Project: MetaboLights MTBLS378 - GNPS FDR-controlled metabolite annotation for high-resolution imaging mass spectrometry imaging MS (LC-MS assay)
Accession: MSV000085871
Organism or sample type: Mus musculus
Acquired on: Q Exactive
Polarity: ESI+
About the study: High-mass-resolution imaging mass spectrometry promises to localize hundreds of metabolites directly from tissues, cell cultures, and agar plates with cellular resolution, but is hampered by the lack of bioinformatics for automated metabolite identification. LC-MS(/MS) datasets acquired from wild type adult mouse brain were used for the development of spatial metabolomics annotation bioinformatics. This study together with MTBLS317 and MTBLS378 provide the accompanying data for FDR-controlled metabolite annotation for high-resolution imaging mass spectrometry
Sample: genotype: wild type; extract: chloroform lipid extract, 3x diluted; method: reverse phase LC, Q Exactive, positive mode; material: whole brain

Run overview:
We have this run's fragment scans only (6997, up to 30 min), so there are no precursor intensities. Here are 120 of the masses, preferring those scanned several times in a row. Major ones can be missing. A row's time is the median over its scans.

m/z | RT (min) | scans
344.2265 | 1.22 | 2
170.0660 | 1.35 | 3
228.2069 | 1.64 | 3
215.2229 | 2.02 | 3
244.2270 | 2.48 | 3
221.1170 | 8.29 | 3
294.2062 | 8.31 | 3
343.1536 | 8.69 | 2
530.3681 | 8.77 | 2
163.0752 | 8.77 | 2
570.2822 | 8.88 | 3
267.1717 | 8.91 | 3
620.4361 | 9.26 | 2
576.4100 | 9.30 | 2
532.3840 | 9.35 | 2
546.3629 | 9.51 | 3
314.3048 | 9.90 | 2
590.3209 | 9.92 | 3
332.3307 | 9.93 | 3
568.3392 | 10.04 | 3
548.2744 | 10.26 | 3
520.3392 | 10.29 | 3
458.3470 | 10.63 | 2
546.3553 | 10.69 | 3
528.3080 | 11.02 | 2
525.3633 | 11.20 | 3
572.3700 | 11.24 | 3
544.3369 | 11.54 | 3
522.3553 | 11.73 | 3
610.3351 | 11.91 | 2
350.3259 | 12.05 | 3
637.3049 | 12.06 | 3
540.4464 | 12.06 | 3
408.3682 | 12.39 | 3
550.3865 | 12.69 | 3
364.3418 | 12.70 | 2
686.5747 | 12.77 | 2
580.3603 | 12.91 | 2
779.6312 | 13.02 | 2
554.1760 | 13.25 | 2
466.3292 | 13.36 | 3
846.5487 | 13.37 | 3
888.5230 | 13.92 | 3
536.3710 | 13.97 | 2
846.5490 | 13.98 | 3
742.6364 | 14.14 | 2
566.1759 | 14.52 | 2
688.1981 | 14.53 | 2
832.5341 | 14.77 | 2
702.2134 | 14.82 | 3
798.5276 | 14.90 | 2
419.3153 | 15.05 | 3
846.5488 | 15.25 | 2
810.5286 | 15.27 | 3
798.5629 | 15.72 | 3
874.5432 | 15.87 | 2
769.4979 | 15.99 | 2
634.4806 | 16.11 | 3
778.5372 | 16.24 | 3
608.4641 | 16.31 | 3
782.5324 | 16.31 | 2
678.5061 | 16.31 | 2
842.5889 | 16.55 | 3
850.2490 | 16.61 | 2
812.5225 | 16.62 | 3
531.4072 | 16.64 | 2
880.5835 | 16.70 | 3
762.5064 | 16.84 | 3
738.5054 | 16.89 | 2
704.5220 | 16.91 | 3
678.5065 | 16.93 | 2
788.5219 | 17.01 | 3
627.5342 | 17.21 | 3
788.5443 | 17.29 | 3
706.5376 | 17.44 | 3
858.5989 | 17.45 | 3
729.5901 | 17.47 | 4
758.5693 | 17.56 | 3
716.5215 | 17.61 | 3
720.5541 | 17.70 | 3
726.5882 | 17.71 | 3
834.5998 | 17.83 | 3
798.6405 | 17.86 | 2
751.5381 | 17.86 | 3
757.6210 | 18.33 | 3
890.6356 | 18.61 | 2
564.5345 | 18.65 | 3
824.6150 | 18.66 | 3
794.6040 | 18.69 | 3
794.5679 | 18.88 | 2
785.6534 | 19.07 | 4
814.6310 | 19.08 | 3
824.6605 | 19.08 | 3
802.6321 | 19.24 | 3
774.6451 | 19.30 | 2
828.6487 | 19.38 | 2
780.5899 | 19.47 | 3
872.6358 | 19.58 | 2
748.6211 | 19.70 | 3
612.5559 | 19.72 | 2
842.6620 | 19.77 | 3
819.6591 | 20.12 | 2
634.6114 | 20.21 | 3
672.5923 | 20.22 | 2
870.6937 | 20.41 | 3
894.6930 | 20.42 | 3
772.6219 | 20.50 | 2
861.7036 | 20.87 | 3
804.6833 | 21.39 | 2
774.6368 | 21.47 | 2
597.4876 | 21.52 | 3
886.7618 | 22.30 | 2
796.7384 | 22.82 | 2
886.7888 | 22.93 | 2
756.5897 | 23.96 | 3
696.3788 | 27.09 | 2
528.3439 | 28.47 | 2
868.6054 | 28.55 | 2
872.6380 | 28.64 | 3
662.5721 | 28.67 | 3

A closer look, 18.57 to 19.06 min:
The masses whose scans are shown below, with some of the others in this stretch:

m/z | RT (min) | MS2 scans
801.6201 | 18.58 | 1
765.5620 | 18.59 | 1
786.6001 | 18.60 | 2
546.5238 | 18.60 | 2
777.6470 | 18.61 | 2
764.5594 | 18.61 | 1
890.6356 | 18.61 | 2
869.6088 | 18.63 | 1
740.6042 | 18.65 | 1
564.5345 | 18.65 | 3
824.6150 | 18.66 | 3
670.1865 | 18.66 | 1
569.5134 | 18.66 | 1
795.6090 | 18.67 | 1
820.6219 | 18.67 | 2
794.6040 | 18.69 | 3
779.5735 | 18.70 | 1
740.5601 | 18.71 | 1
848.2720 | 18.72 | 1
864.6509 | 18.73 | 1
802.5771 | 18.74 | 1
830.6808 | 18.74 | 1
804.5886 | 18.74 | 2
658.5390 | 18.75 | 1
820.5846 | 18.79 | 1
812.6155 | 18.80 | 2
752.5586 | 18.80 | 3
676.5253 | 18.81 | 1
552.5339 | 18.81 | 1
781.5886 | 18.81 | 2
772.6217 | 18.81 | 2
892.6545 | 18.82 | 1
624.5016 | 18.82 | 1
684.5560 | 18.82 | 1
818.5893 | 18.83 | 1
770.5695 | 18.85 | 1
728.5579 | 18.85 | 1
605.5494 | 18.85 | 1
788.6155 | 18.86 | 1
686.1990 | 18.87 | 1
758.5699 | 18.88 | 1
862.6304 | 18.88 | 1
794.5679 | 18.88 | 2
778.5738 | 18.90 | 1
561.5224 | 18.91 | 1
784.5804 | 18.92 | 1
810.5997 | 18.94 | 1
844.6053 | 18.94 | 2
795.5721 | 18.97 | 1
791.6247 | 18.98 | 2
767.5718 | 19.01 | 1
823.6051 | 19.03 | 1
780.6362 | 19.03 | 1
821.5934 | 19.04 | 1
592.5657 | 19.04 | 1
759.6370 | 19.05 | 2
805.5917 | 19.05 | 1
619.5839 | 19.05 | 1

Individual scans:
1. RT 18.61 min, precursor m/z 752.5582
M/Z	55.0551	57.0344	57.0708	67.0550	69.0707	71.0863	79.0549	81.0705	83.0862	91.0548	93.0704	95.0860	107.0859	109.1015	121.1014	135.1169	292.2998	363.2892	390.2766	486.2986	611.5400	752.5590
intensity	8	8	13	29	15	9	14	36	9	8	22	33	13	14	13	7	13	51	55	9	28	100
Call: A weak lead: PE O-38:5, C43H78NO7P, [M+H]+.
Fragment ions: 752.5590 precursor | 611.5400 C41H71O3+ loss of C2H8NO4P | 486.2986 C25H45NO6P+ | 390.2766 C24H38O4+• | 135.1169 C10H15+ | 121.1014 C9H13+ | 109.1015 C8H13+ | 107.0859 C8H11+ | 95.0860 C7H11+ | 93.0704 C7H9+ | 91.0548 C7H7+ | 83.0862 C6H11+ | 81.0705 C6H9+ | 79.0549 C6H7+ | 71.0863 C5H11+ | 69.0707 C5H9+ | 67.0550 C5H7+ | 57.0708 C4H9+ | 57.0344 C3H5O+ | 55.0551 C4H7+

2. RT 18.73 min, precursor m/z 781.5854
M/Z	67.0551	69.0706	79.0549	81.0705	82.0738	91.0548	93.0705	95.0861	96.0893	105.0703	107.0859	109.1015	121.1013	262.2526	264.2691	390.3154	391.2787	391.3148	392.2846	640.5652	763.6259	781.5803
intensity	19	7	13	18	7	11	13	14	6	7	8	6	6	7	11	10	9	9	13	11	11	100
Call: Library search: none. No formula scored well. Small ions: 121.1013 C9H13+, 109.1015 C8H13+, 107.0859 C8H11+, 105.0703 C8H9+, 95.0861 C7H11+, 93.0705 C7H9+, 91.0548 C7H7+, 81.0705 C6H9+, 79.0549 C6H7+, 69.0706 C5H9+, 67.0551 C5H7+.

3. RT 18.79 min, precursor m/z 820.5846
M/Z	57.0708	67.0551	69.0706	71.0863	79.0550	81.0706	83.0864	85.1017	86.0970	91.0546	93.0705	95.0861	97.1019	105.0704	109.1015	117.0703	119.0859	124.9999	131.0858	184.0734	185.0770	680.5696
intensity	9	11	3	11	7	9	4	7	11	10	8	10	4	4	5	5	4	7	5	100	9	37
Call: The ion is best explained as C47H83NO8P+.
Fragment ions: 131.0858 C10H11+ | 124.9999 C2H6O4P+ | 119.0859 C9H11+ | 117.0703 C9H9+ | 109.1015 C8H13+ | 105.0704 C8H9+ | 95.0861 C7H11+ | 93.0705 C7H9+ | 91.0546 C7H7+ | 86.0970 C5H12N+ | 85.1017 C6H13+ | 81.0706 C6H9+ | 79.0550 C6H7+ | 71.0863 C5H11+ | 67.0551 C5H7+ | 57.0708 C4H9+

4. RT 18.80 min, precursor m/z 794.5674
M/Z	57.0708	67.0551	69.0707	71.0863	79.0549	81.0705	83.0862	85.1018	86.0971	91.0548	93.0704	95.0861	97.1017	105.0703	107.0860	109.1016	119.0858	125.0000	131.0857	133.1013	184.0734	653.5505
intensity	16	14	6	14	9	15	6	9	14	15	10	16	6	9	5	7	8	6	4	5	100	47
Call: The ion is C45H81NO8P+. Likely class: Glycerophospholipids.
Fragment ions: 133.1013 C10H13+ | 131.0857 C10H11+ | 125.0000 C2H6O4P+ | 119.0858 C9H11+ | 109.1016 C8H13+ | 107.0860 C8H11+ | 105.0703 C8H9+ | 97.1017 C7H13+ | 95.0861 C7H11+ | 93.0704 C7H9+ | 91.0548 C7H7+ | 86.0971 C5H12N+ | 85.1018 C6H13+ | 83.0862 C6H11+ | 81.0705 C6H9+ | 79.0549 C6H7+ | 71.0863 C5H11+ | 69.0707 C5H9+ | 67.0551 C5H7+ | 57.0708 C4H9+

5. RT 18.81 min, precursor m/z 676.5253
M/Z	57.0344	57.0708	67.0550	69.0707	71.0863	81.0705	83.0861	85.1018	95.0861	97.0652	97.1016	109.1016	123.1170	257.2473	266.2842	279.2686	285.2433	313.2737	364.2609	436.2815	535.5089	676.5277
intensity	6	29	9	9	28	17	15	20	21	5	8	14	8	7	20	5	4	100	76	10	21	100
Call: The ion is C37H75NO7P+. Likely class: Glycerophospholipids.
Fragment ions: 676.5277 precursor | 535.5089 C35H67O3+ loss of C2H8NO4P | 364.2609 C22H36O4+• | 285.2433 C17H33O3+ | 279.2686 C19H35O+ | 266.2842 C18H36N+ | 123.1170 C9H15+ | 109.1016 C8H13+ | 97.1016 C7H13+ | 97.0652 C6H9O+ | 95.0861 C7H11+ | 85.1018 C6H13+ | 83.0861 C6H11+ | 81.0705 C6H9+ | 71.0863 C5H11+ | 69.0707 C5H9+ | 67.0550 C5H7+ | 57.0708 C4H9+ | 57.0344 C3H5O+

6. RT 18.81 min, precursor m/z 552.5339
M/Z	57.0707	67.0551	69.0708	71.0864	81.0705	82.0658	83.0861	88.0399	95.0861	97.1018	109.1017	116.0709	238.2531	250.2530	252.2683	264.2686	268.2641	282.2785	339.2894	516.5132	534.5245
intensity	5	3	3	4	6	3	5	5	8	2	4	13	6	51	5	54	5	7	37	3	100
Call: [M+H]+ of Cer 35:1;O2, C35H69NO3 (rule-based lipid annotation). Only the total of carbons and double bonds is known.
Fragment ions: 534.5245 C35H68NO2+ loss of H2O | 339.2894 C21H39O3+ | 268.2641 C17H34NO+ | 264.2686 C18H34N+ | 250.2530 C17H32N+ | 238.2531 C16H32N+ | 116.0709 C5H10NO2+ | 95.0861 C7H11+ | 88.0399 C3H6NO2+ | 83.0861 C6H11+ | 81.0705 C6H9+ | 57.0707 C4H9+

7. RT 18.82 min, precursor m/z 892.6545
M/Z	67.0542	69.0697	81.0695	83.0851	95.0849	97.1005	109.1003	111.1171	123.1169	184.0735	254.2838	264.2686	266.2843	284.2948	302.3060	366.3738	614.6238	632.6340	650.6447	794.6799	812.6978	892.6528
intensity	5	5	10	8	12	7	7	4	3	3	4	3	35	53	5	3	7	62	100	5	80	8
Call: Likely the lipid SHexCer 42:1;O2 (C48H93NO11S, [M+H]+).
Fragment ions: 892.6528 precursor | 812.6978 C48H94NO8+ loss of SO3 | 650.6447 C42H84NO3+ | 632.6340 C42H82NO2+ | 614.6238 C42H80NO+ | 302.3060 C18H40NO2+ | 284.2948 C18H38NO+ | 266.2843 C18H36N+ | 83.0851 C6H11+ | 81.0695 C6H9+ | 69.0697 C5H9+ | 67.0542 C5H7+

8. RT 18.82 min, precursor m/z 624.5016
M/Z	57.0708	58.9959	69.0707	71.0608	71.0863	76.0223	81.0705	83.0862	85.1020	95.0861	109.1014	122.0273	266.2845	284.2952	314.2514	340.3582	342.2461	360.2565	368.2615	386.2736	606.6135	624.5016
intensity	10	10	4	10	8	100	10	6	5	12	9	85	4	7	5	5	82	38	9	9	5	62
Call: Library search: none. Tentative formulas, best first: C37H70NO4S+ 0.71. Under C37H70NO4S+: assigned product ions: 386.2736 C21H40NO3S+, 342.2461 C19H36NO2S+, 340.3582 C22H46NO+, 314.2514 C18H36NOS+, 284.2952 C18H38NO+, 266.2845 C18H36N+, 109.1014 C8H13+, 95.0861 C7H11+, 85.1020 C6H13+, 83.0862 C6H11+, 81.0705 C6H9+, 71.0863 C5H11+, 69.0707 C5H9+, 58.9959 C2H3S+, 57.0708 C4H9+.

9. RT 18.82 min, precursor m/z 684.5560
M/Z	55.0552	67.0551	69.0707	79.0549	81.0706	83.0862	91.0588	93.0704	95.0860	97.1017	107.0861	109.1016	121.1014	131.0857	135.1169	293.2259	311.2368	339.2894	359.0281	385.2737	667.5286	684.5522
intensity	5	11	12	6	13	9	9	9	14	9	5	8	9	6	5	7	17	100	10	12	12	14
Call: diacylglycerol; DG 18:1_22:6; C43H70O5; [M+NH4]+.
Fragment ions: 684.5522 precursor | 385.2737 C25H37O3+ | 339.2894 C21H39O3+ | 135.1169 C10H15+ | 131.0857 C10H11+ | 121.1014 C9H13+ | 109.1016 C8H13+ | 107.0861 C8H11+ | 97.1017 C7H13+ | 95.0860 C7H11+ | 93.0704 C7H9+ | 83.0862 C6H11+ | 81.0706 C6H9+ | 79.0549 C6H7+ | 69.0707 C5H9+ | 67.0551 C5H7+ | 55.0552 C4H7+

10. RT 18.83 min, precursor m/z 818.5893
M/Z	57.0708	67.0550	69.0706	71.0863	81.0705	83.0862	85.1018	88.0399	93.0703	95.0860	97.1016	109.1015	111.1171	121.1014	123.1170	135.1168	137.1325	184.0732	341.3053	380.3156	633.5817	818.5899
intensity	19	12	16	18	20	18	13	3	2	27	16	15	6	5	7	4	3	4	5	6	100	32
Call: PS 38:1, C44H84NO10P, [M+H]+; phosphatidylserine by its class-specific fragments. Sum composition; the individual chains are not resolved.
Fragment ions: 818.5899 precursor | 633.5817 C41H77O4+ loss of C3H8NO6P | 341.3053 C21H41O3+ | 135.1168 C10H15+ | 123.1170 C9H15+ | 121.1014 C9H13+ | 111.1171 C8H15+ | 109.1015 C8H13+ | 97.1016 C7H13+ | 95.0860 C7H11+ | 85.1018 C6H13+ | 83.0862 C6H11+ | 81.0705 C6H9+ | 71.0863 C5H11+ | 69.0706 C5H9+ | 67.0550 C5H7+ | 57.0708 C4H9+

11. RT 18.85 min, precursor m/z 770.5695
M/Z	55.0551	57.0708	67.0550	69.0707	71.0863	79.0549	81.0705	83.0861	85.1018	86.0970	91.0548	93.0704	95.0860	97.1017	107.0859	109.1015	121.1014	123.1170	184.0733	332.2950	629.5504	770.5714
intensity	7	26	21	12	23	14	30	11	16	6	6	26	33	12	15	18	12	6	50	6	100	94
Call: The ion is C43H81NO8P+. Likely class: Glycerophospholipids.
Fragment ions: 770.5714 precursor | 629.5504 C41H73O4+ loss of C2H8NO4P | 332.2950 C22H38NO+ | 123.1170 C9H15+ | 121.1014 C9H13+ | 109.1015 C8H13+ | 107.0859 C8H11+ | 97.1017 C7H13+ | 95.0860 C7H11+ | 93.0704 C7H9+ | 91.0548 C7H7+ | 86.0970 C5H12N+ | 85.1018 C6H13+ | 83.0861 C6H11+ | 81.0705 C6H9+ | 79.0549 C6H7+ | 71.0863 C5H11+ | 69.0707 C5H9+ | 67.0550 C5H7+ | 57.0708 C4H9+ | 55.0551 C4H7+

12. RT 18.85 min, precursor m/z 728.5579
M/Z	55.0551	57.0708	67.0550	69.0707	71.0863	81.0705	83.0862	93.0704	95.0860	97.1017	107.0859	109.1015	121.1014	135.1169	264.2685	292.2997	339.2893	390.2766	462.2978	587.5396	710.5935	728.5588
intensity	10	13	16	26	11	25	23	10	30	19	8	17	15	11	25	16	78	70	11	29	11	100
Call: Likely formula C41H78NO7P ([M+H]+, ion C41H79NO7P+).
Fragment ions: 728.5588 precursor | 390.2766 C24H38O4+• | 264.2685 C18H34N+ | 135.1169 C10H15+ | 121.1014 C9H13+ | 109.1015 C8H13+ | 107.0859 C8H11+ | 97.1017 C7H13+ | 95.0860 C7H11+ | 93.0704 C7H9+ | 83.0862 C6H11+ | 81.0705 C6H9+ | 71.0863 C5H11+ | 69.0707 C5H9+ | 67.0550 C5H7+ | 57.0708 C4H9+ | 55.0551 C4H7+

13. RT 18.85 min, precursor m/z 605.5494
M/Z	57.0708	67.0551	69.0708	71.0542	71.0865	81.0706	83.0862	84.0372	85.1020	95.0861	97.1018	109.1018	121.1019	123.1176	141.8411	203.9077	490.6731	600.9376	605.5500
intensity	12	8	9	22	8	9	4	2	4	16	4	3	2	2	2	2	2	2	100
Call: The ion is C39H73O4+. Likely class: Glycerolipids.
Fragment ions: 605.5500 precursor | 123.1176 C9H15+ | 121.1019 C9H13+ | 109.1018 C8H13+ | 97.1018 C7H13+ | 95.0861 C7H11+ | 85.1020 C6H13+ | 83.0862 C6H11+ | 81.0706 C6H9+ | 71.0865 C5H11+ | 69.0708 C5H9+ | 67.0551 C5H7+ | 57.0708 C4H9+

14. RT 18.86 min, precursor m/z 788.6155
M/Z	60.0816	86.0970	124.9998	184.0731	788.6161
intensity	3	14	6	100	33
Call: phosphatidylcholine; PC 36:1; C44H86NO8P; [M+H]+. Only the total of carbons and double bonds is known.
Fragment ions: 788.6161 precursor | 124.9998 C2H6O4P+ | 86.0970 C5H12N+

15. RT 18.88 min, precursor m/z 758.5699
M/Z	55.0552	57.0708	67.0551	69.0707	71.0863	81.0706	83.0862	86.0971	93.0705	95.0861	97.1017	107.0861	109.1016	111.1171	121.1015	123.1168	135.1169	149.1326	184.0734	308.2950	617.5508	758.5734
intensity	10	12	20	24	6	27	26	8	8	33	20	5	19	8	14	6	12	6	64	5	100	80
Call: The ion is C42H81NO8P+. Likely class: Glycerophospholipids.
Fragment ions: 758.5734 precursor | 617.5508 C40H73O4+ loss of C2H8NO4P | 308.2950 C20H38NO+ | 149.1326 C11H17+ | 135.1169 C10H15+ | 123.1168 C9H15+ | 121.1015 C9H13+ | 111.1171 C8H15+ | 109.1016 C8H13+ | 107.0861 C8H11+ | 97.1017 C7H13+ | 95.0861 C7H11+ | 93.0705 C7H9+ | 86.0971 C5H12N+ | 83.0862 C6H11+ | 81.0706 C6H9+ | 71.0863 C5H11+ | 69.0707 C5H9+ | 67.0551 C5H7+ | 57.0708 C4H9+ | 55.0552 C4H7+

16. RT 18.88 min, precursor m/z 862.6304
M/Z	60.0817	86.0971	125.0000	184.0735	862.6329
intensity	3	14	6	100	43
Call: Level 3: PC 42:6 | C50H88NO8P | [M+H]+.
Fragment ions: 862.6329 precursor | 125.0000 C2H6O4P+ | 86.0971 C5H12N+

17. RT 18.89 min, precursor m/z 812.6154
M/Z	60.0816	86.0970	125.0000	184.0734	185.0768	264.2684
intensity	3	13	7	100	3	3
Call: Lipid: PC 38:3 (C46H86NO8P, [M+H]+).
Fragment ions: 125.0000 C2H6O4P+ | 86.0970 C5H12N+

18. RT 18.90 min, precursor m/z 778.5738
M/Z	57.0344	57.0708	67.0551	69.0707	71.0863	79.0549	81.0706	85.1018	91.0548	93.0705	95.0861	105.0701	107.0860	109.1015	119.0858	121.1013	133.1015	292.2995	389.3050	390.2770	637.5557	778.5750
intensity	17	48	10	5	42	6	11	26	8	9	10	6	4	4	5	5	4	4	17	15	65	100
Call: The ion is C45H81NO7P+.
Fragment ions: 778.5750 precursor | 390.2770 C20H41NO4P+ | 389.3050 C25H41O3+ | 133.1015 C10H13+ | 121.1013 C9H13+ | 119.0858 C9H11+ | 109.1015 C8H13+ | 107.0860 C8H11+ | 105.0701 C8H9+ | 95.0861 C7H11+ | 93.0705 C7H9+ | 91.0548 C7H7+ | 85.1018 C6H13+ | 81.0706 C6H9+ | 79.0549 C6H7+ | 71.0863 C5H11+ | 69.0707 C5H9+ | 67.0551 C5H7+ | 57.0708 C4H9+ | 57.0344 C3H5O+

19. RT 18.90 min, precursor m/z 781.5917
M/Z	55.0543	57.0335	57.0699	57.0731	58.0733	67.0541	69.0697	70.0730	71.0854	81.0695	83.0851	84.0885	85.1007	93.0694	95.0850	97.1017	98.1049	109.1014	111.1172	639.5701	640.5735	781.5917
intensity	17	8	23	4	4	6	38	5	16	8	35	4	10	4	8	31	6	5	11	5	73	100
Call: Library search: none. No formula scored well. Neutral losses: C2H8NO4P to 640.5735. Small ions: 111.1172 C8H15+, 109.1014 C8H13+, 97.1017 C7H13+, 81.0695 C6H9+, 71.0854 C5H11+, 69.0697 C5H9+, 67.0541 C5H7+, 57.0699 C4H9+, 57.0335 C3H5O+, 55.0543 C4H7+.

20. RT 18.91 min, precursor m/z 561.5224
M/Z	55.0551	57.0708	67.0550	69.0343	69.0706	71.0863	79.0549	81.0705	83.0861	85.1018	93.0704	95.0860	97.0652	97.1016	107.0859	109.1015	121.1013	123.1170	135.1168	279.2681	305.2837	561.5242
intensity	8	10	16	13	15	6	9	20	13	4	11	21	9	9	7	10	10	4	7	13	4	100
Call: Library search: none. Tentative formulas, best first: C37H69O3+ 0.89. The first would be C37H68O3 as [M+H]+. Under C37H69O3+: assigned ions: 135.1168 C10H15+, 123.1170 C9H15+, 121.1013 C9H13+, 109.1015 C8H13+, 107.0859 C8H11+, 97.1016 C7H13+, 97.0652 C6H9O+, 95.0860 C7H11+, 93.0704 C7H9+, 85.1018 C6H13+, 83.0861 C6H11+, 81.0705 C6H9+, 79.0549 C6H7+, 71.0863 C5H11+, 69.0706 C5H9+, 69.0343 C4H5O+, 67.0550 C5H7+, 57.0708 C4H9+, 55.0551 C4H7+.

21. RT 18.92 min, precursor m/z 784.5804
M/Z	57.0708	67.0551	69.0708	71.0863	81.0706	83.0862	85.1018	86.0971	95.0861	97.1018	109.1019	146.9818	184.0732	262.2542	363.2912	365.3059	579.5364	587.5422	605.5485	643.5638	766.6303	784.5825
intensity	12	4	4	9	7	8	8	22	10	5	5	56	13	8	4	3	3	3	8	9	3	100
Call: The ion is C42H84NNaO8P+. Likely class: Glycerophospholipids.
Fragment ions: 784.5825 precursor | 643.5638 C40H76NaO4+ loss of C2H8NO4P | 605.5485 C37H74NaO4+ loss of C5H10NO4P | 365.3059 C23H41O3+ | 363.2912 C23H39O3+ | 262.2542 C18H32N+ | 146.9818 C2H5NaO4P+ | 109.1019 C8H13+ | 97.1018 C7H13+ | 95.0861 C7H11+ | 86.0971 C5H12N+ | 85.1018 C6H13+ | 83.0862 C6H11+ | 81.0706 C6H9+ | 71.0863 C5H11+ | 69.0708 C5H9+ | 67.0551 C5H7+ | 57.0708 C4H9+

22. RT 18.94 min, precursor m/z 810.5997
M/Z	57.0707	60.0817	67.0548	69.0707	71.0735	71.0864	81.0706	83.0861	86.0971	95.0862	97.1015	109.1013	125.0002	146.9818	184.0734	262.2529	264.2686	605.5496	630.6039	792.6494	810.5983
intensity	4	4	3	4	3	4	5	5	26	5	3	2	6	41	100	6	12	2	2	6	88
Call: Best ion formula, uncertain: C44H86NNaO8P+. A better scan would help confirm this.
Fragment ions: 810.5983 precursor | 264.2686 C18H34N+ | 262.2529 C18H32N+ | 146.9818 C2H5NaO4P+ | 95.0862 C7H11+ | 86.0971 C5H12N+ | 83.0861 C6H11+ | 81.0706 C6H9+

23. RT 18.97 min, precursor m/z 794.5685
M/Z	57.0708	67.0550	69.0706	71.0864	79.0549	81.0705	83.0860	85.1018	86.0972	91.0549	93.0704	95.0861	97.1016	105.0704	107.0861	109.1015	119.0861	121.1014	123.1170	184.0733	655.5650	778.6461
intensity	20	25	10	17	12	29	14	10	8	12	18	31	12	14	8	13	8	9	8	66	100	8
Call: Best ion formula, uncertain: C45H81NO8P+.
Fragment ions: 123.1170 C9H15+ | 121.1014 C9H13+ | 119.0861 C9H11+ | 109.1015 C8H13+ | 107.0861 C8H11+ | 105.0704 C8H9+ | 97.1016 C7H13+ | 95.0861 C7H11+ | 93.0704 C7H9+ | 91.0549 C7H7+ | 86.0972 C5H12N+ | 85.1018 C6H13+ | 83.0860 C6H11+ | 81.0705 C6H9+ | 79.0549 C6H7+ | 71.0864 C5H11+ | 69.0706 C5H9+ | 67.0550 C5H7+ | 57.0708 C4H9+

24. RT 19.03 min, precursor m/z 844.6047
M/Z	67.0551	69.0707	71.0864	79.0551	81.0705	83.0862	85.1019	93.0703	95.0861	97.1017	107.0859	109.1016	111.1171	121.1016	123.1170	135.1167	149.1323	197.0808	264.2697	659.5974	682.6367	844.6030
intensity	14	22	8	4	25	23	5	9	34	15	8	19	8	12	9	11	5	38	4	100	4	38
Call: Fragments are those of a phosphatidylserine. Mass fits PS 40:2, C46H86NO10P, as [M+H]+. Only the total of carbons and double bonds is known.
Fragment ions: 844.6030 precursor | 682.6367 C42H84NO5+ loss of C4H3O5P | 659.5974 C43H79O4+ loss of C3H8NO6P | 264.2697 C18H34N+ | 197.0808 C10H13O4+ | 149.1323 C11H17+ | 135.1167 C10H15+ | 123.1170 C9H15+ | 121.1016 C9H13+ | 111.1171 C8H15+ | 109.1016 C8H13+ | 107.0859 C8H11+ | 97.1017 C7H13+ | 95.0861 C7H11+ | 93.0703 C7H9+ | 85.1019 C6H13+ | 83.0862 C6H11+ | 81.0705 C6H9+ | 71.0864 C5H11+ | 69.0707 C5H9+ | 67.0551 C5H7+

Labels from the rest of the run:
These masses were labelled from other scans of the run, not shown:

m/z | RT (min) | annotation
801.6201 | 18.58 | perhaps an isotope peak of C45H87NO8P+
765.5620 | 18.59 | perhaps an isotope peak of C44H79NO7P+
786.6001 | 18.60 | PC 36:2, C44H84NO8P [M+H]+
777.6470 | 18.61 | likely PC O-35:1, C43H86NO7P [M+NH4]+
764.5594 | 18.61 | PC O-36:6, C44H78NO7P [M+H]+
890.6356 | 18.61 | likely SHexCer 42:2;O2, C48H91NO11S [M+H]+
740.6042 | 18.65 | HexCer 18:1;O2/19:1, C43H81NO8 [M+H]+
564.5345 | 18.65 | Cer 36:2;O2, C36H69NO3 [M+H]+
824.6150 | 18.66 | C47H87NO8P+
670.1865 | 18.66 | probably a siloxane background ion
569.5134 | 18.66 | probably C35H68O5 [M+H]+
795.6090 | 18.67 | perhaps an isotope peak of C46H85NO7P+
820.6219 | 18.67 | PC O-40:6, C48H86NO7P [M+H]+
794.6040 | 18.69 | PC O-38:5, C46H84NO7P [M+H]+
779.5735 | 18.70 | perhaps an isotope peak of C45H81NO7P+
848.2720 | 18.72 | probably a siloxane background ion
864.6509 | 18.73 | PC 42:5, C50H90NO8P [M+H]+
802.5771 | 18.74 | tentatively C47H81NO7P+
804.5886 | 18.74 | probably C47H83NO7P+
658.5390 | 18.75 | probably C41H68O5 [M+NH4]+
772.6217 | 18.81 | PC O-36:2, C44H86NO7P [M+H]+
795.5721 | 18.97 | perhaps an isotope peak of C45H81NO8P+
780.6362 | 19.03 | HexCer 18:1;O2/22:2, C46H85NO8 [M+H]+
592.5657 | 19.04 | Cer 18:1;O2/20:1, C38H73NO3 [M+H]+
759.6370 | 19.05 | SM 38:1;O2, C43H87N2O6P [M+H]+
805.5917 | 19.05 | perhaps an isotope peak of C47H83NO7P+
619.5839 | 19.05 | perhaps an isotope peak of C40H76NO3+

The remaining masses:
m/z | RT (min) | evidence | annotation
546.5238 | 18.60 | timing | probably [M+H-H2O]+ of the molecule that gives 564.5345 (Cer 36:2;O2)
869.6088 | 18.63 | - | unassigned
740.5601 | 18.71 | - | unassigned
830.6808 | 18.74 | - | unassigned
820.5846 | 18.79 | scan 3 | C47H83NO8P+
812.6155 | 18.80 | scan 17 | PC 38:3, C46H86NO8P [M+H]+
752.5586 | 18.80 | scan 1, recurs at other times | tentatively PE O-38:5, C43H78NO7P [M+H]+ (perhaps background, or a peak's tail)
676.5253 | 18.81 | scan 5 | C37H75NO7P+
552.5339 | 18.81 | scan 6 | Cer 35:1;O2, C35H69NO3 [M+H]+
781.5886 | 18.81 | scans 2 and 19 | unassigned
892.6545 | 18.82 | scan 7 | likely SHexCer 42:1;O2, C48H93NO11S [M+H]+
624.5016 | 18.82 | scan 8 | unassigned
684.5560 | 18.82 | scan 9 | DG 18:1_22:6, C43H70O5 [M+NH4]+
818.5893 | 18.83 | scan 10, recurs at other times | PS 38:1, C44H84NO10P [M+H]+ (perhaps background, or a peak's tail)
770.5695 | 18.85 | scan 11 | C43H81NO8P+
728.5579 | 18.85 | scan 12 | probably C41H78NO7P [M+H]+
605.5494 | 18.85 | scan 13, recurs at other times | C39H73O4+ (perhaps background, or a peak's tail)
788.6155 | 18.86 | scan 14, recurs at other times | PC 36:1, C44H86NO8P [M+H]+ (perhaps background, or a peak's tail)
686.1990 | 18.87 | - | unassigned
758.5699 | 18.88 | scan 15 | C42H81NO8P+
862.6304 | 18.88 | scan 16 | PC 42:6, C50H88NO8P [M+H]+
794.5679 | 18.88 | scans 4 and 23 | C45H81NO8P+
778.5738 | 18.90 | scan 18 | C45H81NO7P+
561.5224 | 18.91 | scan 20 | unassigned
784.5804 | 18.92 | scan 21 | C42H84NNaO8P+
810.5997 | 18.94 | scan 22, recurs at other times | tentatively C44H86NNaO8P+ (perhaps background, or a peak's tail)
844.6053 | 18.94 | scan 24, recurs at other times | PS 40:2, C46H86NO10P [M+H]+ (perhaps background, or a peak's tail)
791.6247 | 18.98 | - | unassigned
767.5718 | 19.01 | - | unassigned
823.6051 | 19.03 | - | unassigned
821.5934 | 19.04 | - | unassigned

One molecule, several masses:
- At 18.65 min, 2 masses probably come from one molecule, Cer 36:2;O2 (C36H69NO3): 564.5345 [M+H]+ and 546.5238 [M+H-H2O]+.